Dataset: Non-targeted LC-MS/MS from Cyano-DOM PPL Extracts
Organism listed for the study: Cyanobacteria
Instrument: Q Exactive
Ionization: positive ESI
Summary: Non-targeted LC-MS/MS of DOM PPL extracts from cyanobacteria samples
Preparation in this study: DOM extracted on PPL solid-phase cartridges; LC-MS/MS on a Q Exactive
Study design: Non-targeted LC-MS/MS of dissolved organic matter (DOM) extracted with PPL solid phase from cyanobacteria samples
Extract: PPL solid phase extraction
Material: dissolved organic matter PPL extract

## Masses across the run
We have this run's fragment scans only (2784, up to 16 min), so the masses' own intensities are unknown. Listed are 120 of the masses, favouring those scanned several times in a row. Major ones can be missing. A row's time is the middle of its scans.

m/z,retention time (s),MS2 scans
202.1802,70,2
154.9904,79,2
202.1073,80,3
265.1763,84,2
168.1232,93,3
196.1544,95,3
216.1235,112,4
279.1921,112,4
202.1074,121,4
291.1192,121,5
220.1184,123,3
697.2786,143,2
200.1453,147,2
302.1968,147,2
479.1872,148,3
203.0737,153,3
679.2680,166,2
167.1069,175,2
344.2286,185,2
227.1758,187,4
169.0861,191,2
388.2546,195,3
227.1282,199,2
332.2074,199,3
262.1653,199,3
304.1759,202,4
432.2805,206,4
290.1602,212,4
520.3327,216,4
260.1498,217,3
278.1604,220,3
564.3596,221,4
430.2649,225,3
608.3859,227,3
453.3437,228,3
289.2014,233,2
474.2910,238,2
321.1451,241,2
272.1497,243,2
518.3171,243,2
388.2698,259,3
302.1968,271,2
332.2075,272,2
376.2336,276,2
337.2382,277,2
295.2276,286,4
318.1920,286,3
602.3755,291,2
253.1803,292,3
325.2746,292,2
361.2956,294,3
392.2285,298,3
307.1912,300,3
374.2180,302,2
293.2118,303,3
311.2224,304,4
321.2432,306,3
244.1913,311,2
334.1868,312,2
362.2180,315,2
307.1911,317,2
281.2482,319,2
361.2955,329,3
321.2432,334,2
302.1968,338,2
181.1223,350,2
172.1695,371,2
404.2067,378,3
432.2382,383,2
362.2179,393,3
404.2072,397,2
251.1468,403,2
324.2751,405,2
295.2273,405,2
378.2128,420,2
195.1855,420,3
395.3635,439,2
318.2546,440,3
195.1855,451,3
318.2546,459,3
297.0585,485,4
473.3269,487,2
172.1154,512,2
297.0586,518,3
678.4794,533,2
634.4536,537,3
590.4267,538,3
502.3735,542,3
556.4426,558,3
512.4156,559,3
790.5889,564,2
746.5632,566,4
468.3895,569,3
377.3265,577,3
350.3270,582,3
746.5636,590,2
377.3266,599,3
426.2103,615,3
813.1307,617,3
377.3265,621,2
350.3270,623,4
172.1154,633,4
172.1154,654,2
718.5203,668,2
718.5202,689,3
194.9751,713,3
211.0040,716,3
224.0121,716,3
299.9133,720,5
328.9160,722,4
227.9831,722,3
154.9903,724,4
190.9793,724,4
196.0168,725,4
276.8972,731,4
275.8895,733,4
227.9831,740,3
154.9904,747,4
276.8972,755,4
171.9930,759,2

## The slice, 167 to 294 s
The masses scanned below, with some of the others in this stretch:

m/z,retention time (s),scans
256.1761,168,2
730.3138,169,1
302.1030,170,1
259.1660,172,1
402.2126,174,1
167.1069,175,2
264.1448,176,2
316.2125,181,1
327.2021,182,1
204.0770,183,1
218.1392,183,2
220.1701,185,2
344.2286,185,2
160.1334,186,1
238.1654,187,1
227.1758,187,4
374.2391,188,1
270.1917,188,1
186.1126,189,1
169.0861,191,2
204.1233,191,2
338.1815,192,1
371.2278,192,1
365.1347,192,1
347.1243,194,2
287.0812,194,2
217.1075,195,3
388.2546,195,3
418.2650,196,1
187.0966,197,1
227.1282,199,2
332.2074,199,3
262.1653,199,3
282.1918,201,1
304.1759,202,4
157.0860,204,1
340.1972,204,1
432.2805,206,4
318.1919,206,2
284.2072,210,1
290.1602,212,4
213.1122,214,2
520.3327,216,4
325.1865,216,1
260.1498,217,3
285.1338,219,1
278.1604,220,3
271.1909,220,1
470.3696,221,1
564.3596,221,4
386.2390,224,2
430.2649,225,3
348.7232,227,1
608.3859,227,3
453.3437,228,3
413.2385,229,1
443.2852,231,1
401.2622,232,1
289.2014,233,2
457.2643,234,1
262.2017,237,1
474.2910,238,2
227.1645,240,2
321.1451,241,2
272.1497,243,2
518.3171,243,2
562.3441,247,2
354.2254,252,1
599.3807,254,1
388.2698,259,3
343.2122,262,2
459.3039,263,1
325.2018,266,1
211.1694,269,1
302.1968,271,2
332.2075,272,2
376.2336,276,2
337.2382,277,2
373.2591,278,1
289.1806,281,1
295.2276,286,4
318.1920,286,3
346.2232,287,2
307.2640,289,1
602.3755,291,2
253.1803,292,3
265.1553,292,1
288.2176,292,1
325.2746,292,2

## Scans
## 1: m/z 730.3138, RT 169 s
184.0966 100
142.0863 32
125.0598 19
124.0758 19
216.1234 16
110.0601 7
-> Ion formula C30H52NO19+; adduct and structure open. Likely class: Organooxygen compounds.
Assigned peaks: m/z 216.1234 C10H18NO4+; m/z 184.0966 C9H14NO3+; m/z 142.0863 C7H12NO2+; m/z 125.0598 C7H9O2+; m/z 124.0758 C7H10NO+; m/z 110.0601 C6H8NO+

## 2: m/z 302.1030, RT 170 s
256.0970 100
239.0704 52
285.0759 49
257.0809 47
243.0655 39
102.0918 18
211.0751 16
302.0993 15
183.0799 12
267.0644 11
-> Ion formula C16H16NO5+; adduct and structure open.
Assigned peaks: m/z 302.0993 precursor; m/z 285.0759 C16H13O5+; m/z 267.0644 C16H11O4+; m/z 257.0809 C15H13O4+; m/z 256.0970 C15H14NO3+; m/z 243.0655 C14H11O4+; m/z 239.0704 C15H11O3+; m/z 211.0751 C14H11O2+; m/z 183.0799 C13H11O+

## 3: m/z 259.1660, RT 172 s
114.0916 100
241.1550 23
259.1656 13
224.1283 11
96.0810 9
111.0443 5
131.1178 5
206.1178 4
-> Likely formula C12H22N2O4 ([M+H]+, ion C12H23N2O4+). Likely class: Fatty Acyls.
Chance of each structure for C12H22N2O4 [M+H]+: NC(=O)CCCCCNC(=O)CCCCC(=O)O (in silico) (15%); other (85%)
Assigned peaks: m/z 259.1656 precursor; m/z 241.1550 C12H21N2O3+; m/z 224.1283 C12H18NO3+; m/z 206.1178 C12H16NO2+; m/z 131.1178 C6H15N2O+; m/z 114.0916 C6H12NO+; m/z 111.0443 C6H7O2+; m/z 96.0810 C6H10N+

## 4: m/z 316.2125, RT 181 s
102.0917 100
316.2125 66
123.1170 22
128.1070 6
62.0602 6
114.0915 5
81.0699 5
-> Likely formula C16H29NO5 ([M+H]+, ion C16H30NO5+). Likely class: Fatty Acyls.
Chance of each structure for C16H29NO5 [M+H]+: COC(=O)CCC(=O)OCCN1C(C)(C)CC(O)CC1(C)C (11%); CC1(C)CC(OC(=O)CCCC(=O)O)CC(C)(C)N1CCO (in silico) (3%); COC(=O)CCC(=O)OC1CC(C)(C)N(CCO)C(C)(C)C1 (in silico) (3%); other (83%)
Assigned peaks: m/z 316.2125 precursor; m/z 128.1070 C7H14NO+; m/z 123.1170 C9H15+; m/z 114.0915 C6H12NO+; m/z 102.0917 C5H12NO+; m/z 81.0699 C6H9+; m/z 62.0602 C2H8NO+

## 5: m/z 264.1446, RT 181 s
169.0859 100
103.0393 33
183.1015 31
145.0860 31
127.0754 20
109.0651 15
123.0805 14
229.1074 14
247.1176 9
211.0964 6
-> Ion formula C11H22NO6+; adduct and structure open.
Assigned peaks: m/z 247.1176 C11H19O6+; m/z 229.1074 C11H17O5+; m/z 211.0964 C11H15O4+; m/z 183.1015 C10H15O3+; m/z 169.0859 C9H13O3+; m/z 145.0860 C7H13O3+; m/z 127.0754 C7H11O2+; m/z 123.0805 C8H11O+; m/z 109.0651 C7H9O+; m/z 103.0393 C4H7O3+

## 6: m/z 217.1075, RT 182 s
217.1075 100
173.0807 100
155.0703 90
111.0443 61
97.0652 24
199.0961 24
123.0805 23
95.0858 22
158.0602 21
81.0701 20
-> Best ion formula, uncertain: C10H17O5+.
Assigned peaks: m/z 217.1075 precursor; m/z 199.0961 C10H15O4+; m/z 173.0807 C8H13O4+; m/z 155.0703 C8H11O3+; m/z 123.0805 C8H11O+; m/z 111.0443 C6H7O2+; m/z 97.0652 C6H9O+; m/z 95.0858 C7H11+; m/z 81.0701 C6H9+

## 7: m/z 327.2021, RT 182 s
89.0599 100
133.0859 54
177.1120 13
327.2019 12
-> Ion formula C14H31O8+; adduct and structure open. Likely class: Organooxygen compounds.
Assigned peaks: m/z 327.2019 precursor; m/z 177.1120 C8H17O4+; m/z 133.0859 C6H13O3+; m/z 89.0599 C4H9O2+

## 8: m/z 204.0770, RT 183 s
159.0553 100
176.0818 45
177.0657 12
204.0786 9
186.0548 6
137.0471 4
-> Likely formula C10H9N3O2 ([M+H]+, ion C10H10N3O2+).
Assigned peaks: m/z 204.0786 precursor; m/z 177.0657 C9H9N2O2+; m/z 176.0818 C9H10N3O+; m/z 159.0553 C9H7N2O+

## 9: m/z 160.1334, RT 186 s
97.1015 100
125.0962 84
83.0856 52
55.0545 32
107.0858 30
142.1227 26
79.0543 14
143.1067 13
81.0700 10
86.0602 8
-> Ion formula C8H18NO2+; adduct and structure open.
Assigned peaks: m/z 143.1067 C8H15O2+; m/z 142.1227 C8H16NO+; m/z 125.0962 C8H13O+; m/z 107.0858 C8H11+; m/z 97.1015 C7H13+; m/z 86.0602 C4H8NO+; m/z 83.0856 C6H11+; m/z 81.0700 C6H9+; m/z 79.0543 C6H7+; m/z 55.0545 C4H7+

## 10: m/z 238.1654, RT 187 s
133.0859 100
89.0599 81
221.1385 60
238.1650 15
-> Ion formula C10H24NO5+; adduct and structure open. Likely class: Organooxygen compounds.
Assigned peaks: m/z 238.1650 precursor; m/z 221.1385 C10H21O5+; m/z 133.0859 C6H13O3+; m/z 89.0599 C4H9O2+

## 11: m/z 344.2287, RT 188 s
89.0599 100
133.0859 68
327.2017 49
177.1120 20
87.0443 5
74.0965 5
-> Best structure, with high confidence: heptaethylene glycol, OCCOCCOCCOCCOCCOCCOCCO (C14H30O8, [M+NH4]+). Likely class: Organooxygen compounds.
Chance of each structure for C14H30O8 [M+NH4]+: heptaethylene glycol, OCCOCCOCCOCCOCCOCCOCCO (96%); other (4%)
Assigned peaks: m/z 327.2017 C14H31O8+; m/z 177.1120 C8H17O4+ from *CCOCCOCCOCCO; m/z 133.0859 C6H13O3+ from *CCOCCOCCO; m/z 89.0599 C4H9O2+ from *CCOCCO; m/z 87.0443 C4H7O2+

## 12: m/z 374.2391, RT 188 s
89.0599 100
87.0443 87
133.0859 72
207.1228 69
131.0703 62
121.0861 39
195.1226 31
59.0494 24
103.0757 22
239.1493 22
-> Likely formula C15H32O9 ([M+NH4]+, ion C15H36NO9+).
Chance of each structure for C15H32O9 [M+NH4]+: OCCOCCOCCOCCOCCOCCOCC(O)CO (16%); other (84%)
Assigned peaks: m/z 239.1493 C10H23O6+; m/z 195.1226 C8H19O5+; m/z 133.0859 C6H13O3+; m/z 131.0703 C6H11O3+; m/z 121.0861 C5H13O3+; m/z 103.0757 C5H11O2+; m/z 89.0599 C4H9O2+; m/z 87.0443 C4H7O2+; m/z 59.0494 C3H7O+

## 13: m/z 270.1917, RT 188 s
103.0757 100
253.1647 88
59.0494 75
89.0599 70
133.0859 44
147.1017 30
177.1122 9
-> Best structure, with high confidence: 2,5,8,11,14-Pentaoxahexadecan-16-ol, COCCOCCOCCOCCOCCO (C11H24O6, [M+NH4]+). Likely class: Organooxygen compounds.
Chance of each structure for C11H24O6 [M+NH4]+: 2,5,8,11,14-Pentaoxahexadecan-16-ol, COCCOCCOCCOCCOCCO (94%); other (6%)
Assigned peaks: m/z 253.1647 C11H25O6+; m/z 177.1122 C8H17O4+; m/z 147.1017 C7H15O3+ from *CCOCCOCCOC; m/z 133.0859 C6H13O3+; m/z 103.0757 C5H11O2+ from *CCOCCOC; m/z 89.0599 C4H9O2+; m/z 59.0494 C3H7O+

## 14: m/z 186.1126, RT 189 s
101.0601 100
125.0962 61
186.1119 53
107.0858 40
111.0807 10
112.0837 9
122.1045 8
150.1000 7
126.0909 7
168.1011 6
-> Ion formula C9H16NO3+; adduct and structure open.
Assigned peaks: m/z 186.1119 precursor; m/z 168.1011 C9H14NO2+; m/z 126.0909 C7H12NO+; m/z 125.0962 C8H13O+; m/z 111.0807 C7H11O+; m/z 107.0858 C8H11+; m/z 101.0601 C5H9O2+

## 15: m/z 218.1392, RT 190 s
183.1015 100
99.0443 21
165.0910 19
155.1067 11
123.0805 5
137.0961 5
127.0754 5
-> Likely formula C10H16O4 ([M+NH4]+, ion C10H20NO4+).
Chance of each structure for C10H16O4 [M+NH4]+: 6,9-dioxo-decanoic acid, CC(=O)CCC(=O)CCCCC(=O)O (22%); other (78%)
Assigned peaks: m/z 183.1015 C10H15O3+; m/z 165.0910 C10H13O2+; m/z 155.1067 C9H15O2+; m/z 137.0961 C9H13O+; m/z 127.0754 C7H11O2+; m/z 123.0805 C8H11O+; m/z 99.0443 C5H7O2+

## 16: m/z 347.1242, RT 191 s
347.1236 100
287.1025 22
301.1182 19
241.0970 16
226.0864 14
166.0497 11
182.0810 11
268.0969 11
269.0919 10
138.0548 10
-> Ion formula C17H19N2O6+; adduct and structure open.
Assigned peaks: m/z 347.1236 precursor; m/z 301.1182 C16H17N2O4+; m/z 287.1025 C15H15N2O4+; m/z 269.0919 C15H13N2O3+; m/z 268.0969 C16H14NO3+; m/z 241.0970 C14H13N2O2+; m/z 226.0864 C14H12NO2+; m/z 182.0810 C9H12NO3+; m/z 166.0497 C8H8NO3+; m/z 138.0548 C7H8NO2+

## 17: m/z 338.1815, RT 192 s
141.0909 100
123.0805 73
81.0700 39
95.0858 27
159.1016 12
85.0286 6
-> Likely formula C14H24O8 ([M+NH4]+, ion C14H28NO8+).
Assigned peaks: m/z 159.1016 C8H15O3+; m/z 141.0909 C8H13O2+; m/z 123.0805 C8H11O+; m/z 95.0858 C7H11+; m/z 85.0286 C4H5O2+; m/z 81.0700 C6H9+

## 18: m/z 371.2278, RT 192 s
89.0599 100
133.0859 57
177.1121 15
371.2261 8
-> Ion formula C16H35O9+; adduct and structure open. Likely class: Organooxygen compounds.
Assigned peaks: m/z 371.2261 precursor; m/z 177.1121 C8H17O4+; m/z 133.0859 C6H13O3+; m/z 89.0599 C4H9O2+

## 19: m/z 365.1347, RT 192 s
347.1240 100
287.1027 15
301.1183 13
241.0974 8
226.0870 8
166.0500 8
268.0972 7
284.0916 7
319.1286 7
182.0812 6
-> Likely formula C17H20N2O7 ([M+H]+, ion C17H21N2O7+).
Assigned peaks: m/z 347.1240 C17H19N2O6+; m/z 319.1286 C16H19N2O5+; m/z 301.1183 C16H17N2O4+; m/z 287.1027 C15H15N2O4+; m/z 284.0916 C16H14NO4+; m/z 268.0972 C16H14NO3+; m/z 241.0974 C14H13N2O2+; m/z 226.0870 C14H12NO2+; m/z 182.0812 C9H12NO3+; m/z 166.0500 C8H8NO3+

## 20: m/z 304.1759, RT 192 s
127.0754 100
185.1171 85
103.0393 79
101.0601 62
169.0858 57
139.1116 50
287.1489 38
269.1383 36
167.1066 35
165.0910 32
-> Likely formula C14H22O6 ([M+NH4]+, ion C14H26NO6+).
Assigned peaks: m/z 287.1489 C14H23O6+; m/z 269.1383 C14H21O5+; m/z 185.1171 C10H17O3+; m/z 169.0858 C9H13O3+; m/z 167.1066 C10H15O2+; m/z 165.0910 C10H13O2+; m/z 139.1116 C9H15O+; m/z 127.0754 C7H11O2+; m/z 103.0393 C4H7O3+; m/z 101.0601 C5H9O2+

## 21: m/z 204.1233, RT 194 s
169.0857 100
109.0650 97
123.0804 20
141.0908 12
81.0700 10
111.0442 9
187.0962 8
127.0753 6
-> Ion formula C9H18NO4+; adduct and structure open. Likely class: Lactones.
Assigned peaks: m/z 187.0962 C9H15O4+; m/z 169.0857 C9H13O3+; m/z 141.0908 C8H13O2+; m/z 127.0753 C7H11O2+; m/z 123.0804 C8H11O+; m/z 111.0442 C6H7O2+; m/z 109.0650 C7H9O+; m/z 81.0700 C6H9+

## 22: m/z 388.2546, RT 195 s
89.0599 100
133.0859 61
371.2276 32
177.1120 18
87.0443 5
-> Best structure, with high confidence: Octaethylene glycol, OCCOCCOCCOCCOCCOCCOCCOCCO (C16H34O9, [M+NH4]+). Likely class: Organooxygen compounds.
Chance of each structure for C16H34O9 [M+NH4]+: Octaethylene glycol, OCCOCCOCCOCCOCCOCCOCCOCCO (91%); other (9%)
Assigned peaks: m/z 371.2276 C16H35O9+; m/z 177.1120 C8H17O4+ from *CCOCCOCCOCCO; m/z 133.0859 C6H13O3+ from *CCOCCOCCO; m/z 89.0599 C4H9O2+ from *CCOCCO; m/z 87.0443 C4H7O2+

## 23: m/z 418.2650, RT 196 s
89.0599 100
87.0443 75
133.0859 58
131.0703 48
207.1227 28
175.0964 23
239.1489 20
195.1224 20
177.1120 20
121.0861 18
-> Likely formula C17H36O10 ([M+NH4]+, ion C17H40NO10+).
Assigned peaks: m/z 239.1489 C10H23O6+; m/z 207.1227 C9H19O5+; m/z 195.1224 C8H19O5+; m/z 177.1120 C8H17O4+; m/z 175.0964 C8H15O4+; m/z 133.0859 C6H13O3+; m/z 131.0703 C6H11O3+; m/z 121.0861 C5H13O3+; m/z 89.0599 C4H9O2+; m/z 87.0443 C4H7O2+

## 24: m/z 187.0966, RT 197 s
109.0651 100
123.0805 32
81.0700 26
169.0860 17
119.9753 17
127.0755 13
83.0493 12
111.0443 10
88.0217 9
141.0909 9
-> Likely formula C9H14O4 ([M+H]+, ion C9H15O4+).
Assigned peaks: m/z 169.0860 C9H13O3+; m/z 141.0909 C8H13O2+; m/z 127.0755 C7H11O2+; m/z 123.0805 C8H11O+; m/z 111.0443 C6H7O2+; m/z 109.0651 C7H9O+; m/z 83.0493 C5H7O+; m/z 81.0700 C6H9+

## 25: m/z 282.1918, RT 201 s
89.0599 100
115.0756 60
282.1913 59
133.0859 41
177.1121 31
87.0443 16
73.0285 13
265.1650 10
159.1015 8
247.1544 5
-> Likely formula C12H24O6 ([M+NH4]+, ion C12H28NO6+).
Chance of each structure for C12H24O6 [M+NH4]+: 18-Crown-6, C1COCCOCCOCCOCCOCCO1 (12%); other (88%)
Assigned peaks: m/z 282.1913 precursor; m/z 265.1650 C12H25O6+; m/z 247.1544 C12H23O5+; m/z 177.1121 C8H17O4+; m/z 133.0859 C6H13O3+; m/z 115.0756 C6H11O2+; m/z 89.0599 C4H9O2+; m/z 87.0443 C4H7O2+; m/z 73.0285 C3H5O2+

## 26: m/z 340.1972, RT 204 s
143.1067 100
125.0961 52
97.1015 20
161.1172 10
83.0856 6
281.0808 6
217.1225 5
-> Likely formula C14H26O8 ([M+NH4]+, ion C14H30NO8+). Likely class: Fatty Acyls.
Assigned peaks: m/z 161.1172 C8H17O3+; m/z 143.1067 C8H15O2+; m/z 125.0961 C8H13O+; m/z 97.1015 C7H13+; m/z 83.0856 C6H11+

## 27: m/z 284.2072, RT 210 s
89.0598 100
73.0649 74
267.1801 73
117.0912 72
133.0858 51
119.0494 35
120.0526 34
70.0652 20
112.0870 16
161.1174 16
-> Ion formula C12H30NO6+; adduct and structure open. Likely class: Organooxygen compounds.
Assigned peaks: m/z 267.1801 C12H27O6+; m/z 133.0858 C6H13O3+; m/z 119.0494 C8H7O+; m/z 117.0912 C6H13O2+; m/z 89.0598 C4H9O2+; m/z 73.0649 C4H9O+

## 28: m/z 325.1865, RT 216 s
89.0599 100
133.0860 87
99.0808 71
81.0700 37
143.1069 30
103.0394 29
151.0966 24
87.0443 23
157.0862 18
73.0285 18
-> Likely formula C14H28O8 ([M+H]+, ion C14H29O8+).
Assigned peaks: m/z 157.0862 C8H13O3+; m/z 151.0966 C6H15O4+; m/z 143.1069 C8H15O2+; m/z 133.0860 C6H13O3+; m/z 103.0394 C4H7O3+; m/z 99.0808 C6H11O+; m/z 89.0599 C4H9O2+; m/z 87.0443 C4H7O2+; m/z 81.0700 C6H9+; m/z 73.0285 C3H5O2+

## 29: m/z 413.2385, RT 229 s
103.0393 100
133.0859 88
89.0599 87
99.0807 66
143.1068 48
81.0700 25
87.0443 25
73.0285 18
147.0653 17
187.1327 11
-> Likely formula C18H36O10 ([M+H]+, ion C18H37O10+).
Assigned peaks: m/z 187.1327 C10H19O3+; m/z 147.0653 C6H11O4+; m/z 143.1068 C8H15O2+; m/z 133.0859 C6H13O3+; m/z 103.0393 C4H7O3+; m/z 99.0807 C6H11O+; m/z 89.0599 C4H9O2+; m/z 87.0443 C4H7O2+; m/z 81.0700 C6H9+; m/z 73.0285 C3H5O2+

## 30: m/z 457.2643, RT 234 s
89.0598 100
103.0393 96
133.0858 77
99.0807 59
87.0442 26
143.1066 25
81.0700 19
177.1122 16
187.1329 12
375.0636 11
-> Likely formula C20H40O11 ([M+H]+, ion C20H41O11+).
Assigned peaks: m/z 187.1329 C10H19O3+; m/z 177.1122 C8H17O4+; m/z 143.1066 C8H15O2+; m/z 133.0858 C6H13O3+; m/z 103.0393 C4H7O3+; m/z 99.0807 C6H11O+; m/z 89.0598 C4H9O2+; m/z 87.0442 C4H7O2+; m/z 81.0700 C6H9+

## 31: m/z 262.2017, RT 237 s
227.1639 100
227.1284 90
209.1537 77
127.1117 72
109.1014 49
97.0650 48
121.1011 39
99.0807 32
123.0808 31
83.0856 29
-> Likely formula C13H24O4 ([M+NH4]+, ion C13H28NO4+).
Assigned peaks: m/z 227.1639 C13H23O3+; m/z 209.1537 C13H21O2+; m/z 127.1117 C8H15O+; m/z 123.0808 C8H11O+; m/z 121.1011 C9H13+; m/z 109.1014 C8H13+; m/z 99.0807 C6H11O+; m/z 97.0650 C6H9O+; m/z 83.0856 C6H11+

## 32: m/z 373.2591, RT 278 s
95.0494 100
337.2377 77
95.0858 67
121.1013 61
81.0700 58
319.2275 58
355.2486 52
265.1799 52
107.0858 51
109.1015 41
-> Likely formula C20H36O6 ([M+H]+, ion C20H37O6+).
Assigned peaks: m/z 355.2486 C20H35O5+; m/z 337.2377 C20H33O4+; m/z 319.2275 C20H31O3+; m/z 121.1013 C9H13+; m/z 109.1015 C8H13+; m/z 107.0858 C8H11+; m/z 95.0858 C7H11+; m/z 95.0494 C6H7O+; m/z 81.0700 C6H9+

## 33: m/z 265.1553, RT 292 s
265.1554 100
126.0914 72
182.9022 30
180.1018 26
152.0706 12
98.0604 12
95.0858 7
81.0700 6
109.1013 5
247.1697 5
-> Ion formula C14H21N2O3+; adduct and structure open. Another ion of the same compound would help confirm this.
Assigned peaks: m/z 265.1554 precursor; m/z 180.1018 C10H14NO2+; m/z 152.0706 C8H10NO2+; m/z 126.0914 C7H12NO+; m/z 109.1013 C8H13+; m/z 98.0604 C5H8NO+; m/z 95.0858 C7H11+; m/z 81.0700 C6H9+

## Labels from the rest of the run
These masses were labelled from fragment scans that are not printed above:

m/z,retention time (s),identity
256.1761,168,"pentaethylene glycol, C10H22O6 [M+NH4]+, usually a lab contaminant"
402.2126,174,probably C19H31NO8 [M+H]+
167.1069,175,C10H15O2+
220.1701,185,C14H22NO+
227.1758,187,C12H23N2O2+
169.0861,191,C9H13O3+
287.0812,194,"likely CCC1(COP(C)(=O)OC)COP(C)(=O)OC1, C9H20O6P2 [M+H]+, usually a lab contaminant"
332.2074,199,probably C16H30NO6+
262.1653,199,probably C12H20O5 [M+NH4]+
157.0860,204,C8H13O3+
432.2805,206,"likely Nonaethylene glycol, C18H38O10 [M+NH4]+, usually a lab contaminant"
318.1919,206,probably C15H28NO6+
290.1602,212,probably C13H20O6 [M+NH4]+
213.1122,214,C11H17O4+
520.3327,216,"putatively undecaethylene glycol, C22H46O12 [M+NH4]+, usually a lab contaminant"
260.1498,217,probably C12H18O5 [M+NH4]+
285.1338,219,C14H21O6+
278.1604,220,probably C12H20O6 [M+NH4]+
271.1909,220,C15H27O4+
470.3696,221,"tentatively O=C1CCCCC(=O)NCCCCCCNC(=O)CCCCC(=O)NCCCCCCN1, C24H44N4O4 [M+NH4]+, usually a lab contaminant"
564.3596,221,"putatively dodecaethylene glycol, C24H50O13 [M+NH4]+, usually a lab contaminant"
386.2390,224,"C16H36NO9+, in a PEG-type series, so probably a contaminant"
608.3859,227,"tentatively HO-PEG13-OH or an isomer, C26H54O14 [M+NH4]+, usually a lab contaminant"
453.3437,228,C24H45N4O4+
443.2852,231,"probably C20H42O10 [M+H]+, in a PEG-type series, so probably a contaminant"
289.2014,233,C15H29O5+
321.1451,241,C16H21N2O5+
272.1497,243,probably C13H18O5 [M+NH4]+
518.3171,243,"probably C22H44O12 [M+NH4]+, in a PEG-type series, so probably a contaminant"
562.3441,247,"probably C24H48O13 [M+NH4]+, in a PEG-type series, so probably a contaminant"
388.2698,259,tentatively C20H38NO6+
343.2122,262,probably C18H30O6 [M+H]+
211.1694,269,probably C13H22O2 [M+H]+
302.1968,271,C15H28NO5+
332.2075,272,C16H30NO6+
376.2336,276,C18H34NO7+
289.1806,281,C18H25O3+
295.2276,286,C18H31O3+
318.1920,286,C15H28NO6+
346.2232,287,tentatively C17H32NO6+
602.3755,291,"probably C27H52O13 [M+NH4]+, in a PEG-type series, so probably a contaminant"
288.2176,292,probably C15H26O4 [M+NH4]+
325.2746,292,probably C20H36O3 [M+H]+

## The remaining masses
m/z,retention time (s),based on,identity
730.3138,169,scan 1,C30H52NO19+
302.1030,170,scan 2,C16H16NO5+
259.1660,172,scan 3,probably C12H22N2O4 [M+H]+
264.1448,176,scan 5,C11H22NO6+
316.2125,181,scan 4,probably C16H29NO5 [M+H]+
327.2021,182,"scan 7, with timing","probably [M+H]+ of the molecule that gives 344.2286 (heptaethylene glycol), usually a lab contaminant"
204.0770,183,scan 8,probably C10H9N3O2 [M+H]+
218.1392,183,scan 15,probably C10H16O4 [M+NH4]+
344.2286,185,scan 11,"heptaethylene glycol, C14H30O8 [M+NH4]+, usually a lab contaminant"
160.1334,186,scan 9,C8H18NO2+
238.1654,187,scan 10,C10H24NO5+
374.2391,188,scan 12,probably C15H32O9 [M+NH4]+
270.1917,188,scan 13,"2,5,8,11,14-Pentaoxahexadecan-16-ol, C11H24O6 [M+NH4]+, usually a lab contaminant"
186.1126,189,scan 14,C9H16NO3+
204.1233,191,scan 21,C9H18NO4+
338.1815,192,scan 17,probably C14H24O8 [M+NH4]+
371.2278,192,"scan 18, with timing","probably [M+H]+ of the molecule that gives 388.2546 (Octaethylene glycol), usually a lab contaminant"
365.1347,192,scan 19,probably C17H20N2O7 [M+H]+
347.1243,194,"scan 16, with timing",probably [M+H-H2O]+ of the molecule that gives 365.1347 (C17H20N2O7)
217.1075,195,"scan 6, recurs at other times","tentatively C10H17O5+ (perhaps background, or a peak's tail)"
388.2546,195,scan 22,"Octaethylene glycol, C16H34O9 [M+NH4]+, usually a lab contaminant"
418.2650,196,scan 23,probably C17H36O10 [M+NH4]+
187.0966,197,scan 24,probably C9H14O4 [M+H]+
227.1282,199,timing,probably [M+H-H2O]+ of the molecule that gives 262.1653 (C12H20O5)
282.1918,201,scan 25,probably C12H24O6 [M+NH4]+
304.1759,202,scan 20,probably C14H22O6 [M+NH4]+
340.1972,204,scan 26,probably C14H26O8 [M+NH4]+
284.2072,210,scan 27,C12H30NO6+
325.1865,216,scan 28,probably C14H28O8 [M+H]+
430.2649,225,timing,probably [M+NH4]+ of the molecule that gives 413.2385 (C18H36O10)
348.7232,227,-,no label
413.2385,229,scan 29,probably C18H36O10 [M+H]+
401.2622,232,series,"likely an ethoxylated polymer, one of a series with steps of C2H4O"
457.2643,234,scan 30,probably C20H40O11 [M+H]+
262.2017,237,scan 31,probably C13H24O4 [M+NH4]+
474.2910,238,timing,probably [M+NH4]+ of the molecule that gives 457.2643 (C20H40O11)
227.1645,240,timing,probably [M+H-H2O]+ of the molecule that gives 262.2017 (C13H24O4)
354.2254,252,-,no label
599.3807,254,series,"likely an ethoxylated polymer, one of a series with steps of C2H4O"
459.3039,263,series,"likely an ethoxylated polymer, one of a series with steps of C2H4O"
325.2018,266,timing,probably [M+H-H2O]+ of the molecule that gives 343.2122 (C18H30O6)
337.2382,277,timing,probably [M+H-2H2O]+ of the molecule that gives 373.2591 (C20H36O6)
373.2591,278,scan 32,probably C20H36O6 [M+H]+
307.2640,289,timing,probably [M+H-H2O]+ of the molecule that gives 325.2746 (C20H36O3)
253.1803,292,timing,probably [M+H-H2O]+ of the molecule that gives 288.2176 (C15H26O4)
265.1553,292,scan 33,probably C14H21N2O3+

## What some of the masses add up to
- At 185 s, 2 masses probably come from one molecule, heptaethylene glycol (C14H30O8), usually a lab contaminant: 344.2286 [M+NH4]+ and 327.2021 [M+H]+.
- At 192 s, 2 masses probably come from one molecule, C17H20N2O7: 365.1347 [M+H]+ and 347.1243 [M+H-H2O]+.
- At 195 s, 2 masses probably come from one molecule, Octaethylene glycol (C16H34O9), usually a lab contaminant: 388.2546 [M+NH4]+ and 371.2278 [M+H]+.
- At 199 s, 2 masses probably come from one molecule, C12H20O5: 262.1653 [M+NH4]+ and 227.1282 [M+H-H2O]+.
- At 229 s, 2 masses probably come from one molecule, C18H36O10: 413.2385 [M+H]+ and 430.2649 [M+NH4]+.
- At 234 s, 2 masses probably come from one molecule, C20H40O11: 457.2643 [M+H]+ and 474.2910 [M+NH4]+.
- At 237 s, 2 masses probably come from one molecule, C13H24O4: 262.2017 [M+NH4]+ and 227.1645 [M+H-H2O]+.
- At 262 s, 2 masses probably come from one molecule, C18H30O6: 343.2122 [M+H]+ and 325.2018 [M+H-H2O]+.
- At 278 s, 2 masses probably come from one molecule, C20H36O6: 373.2591 [M+H]+ and 337.2382 [M+H-2H2O]+.
- At 292 s, 2 masses probably come from one molecule, C15H26O4: 288.2176 [M+NH4]+ and 253.1803 [M+H-H2O]+.
- At 292 s, 2 masses probably come from one molecule, C20H36O3: 325.2746 [M+H]+ and 307.2640 [M+H-H2O]+.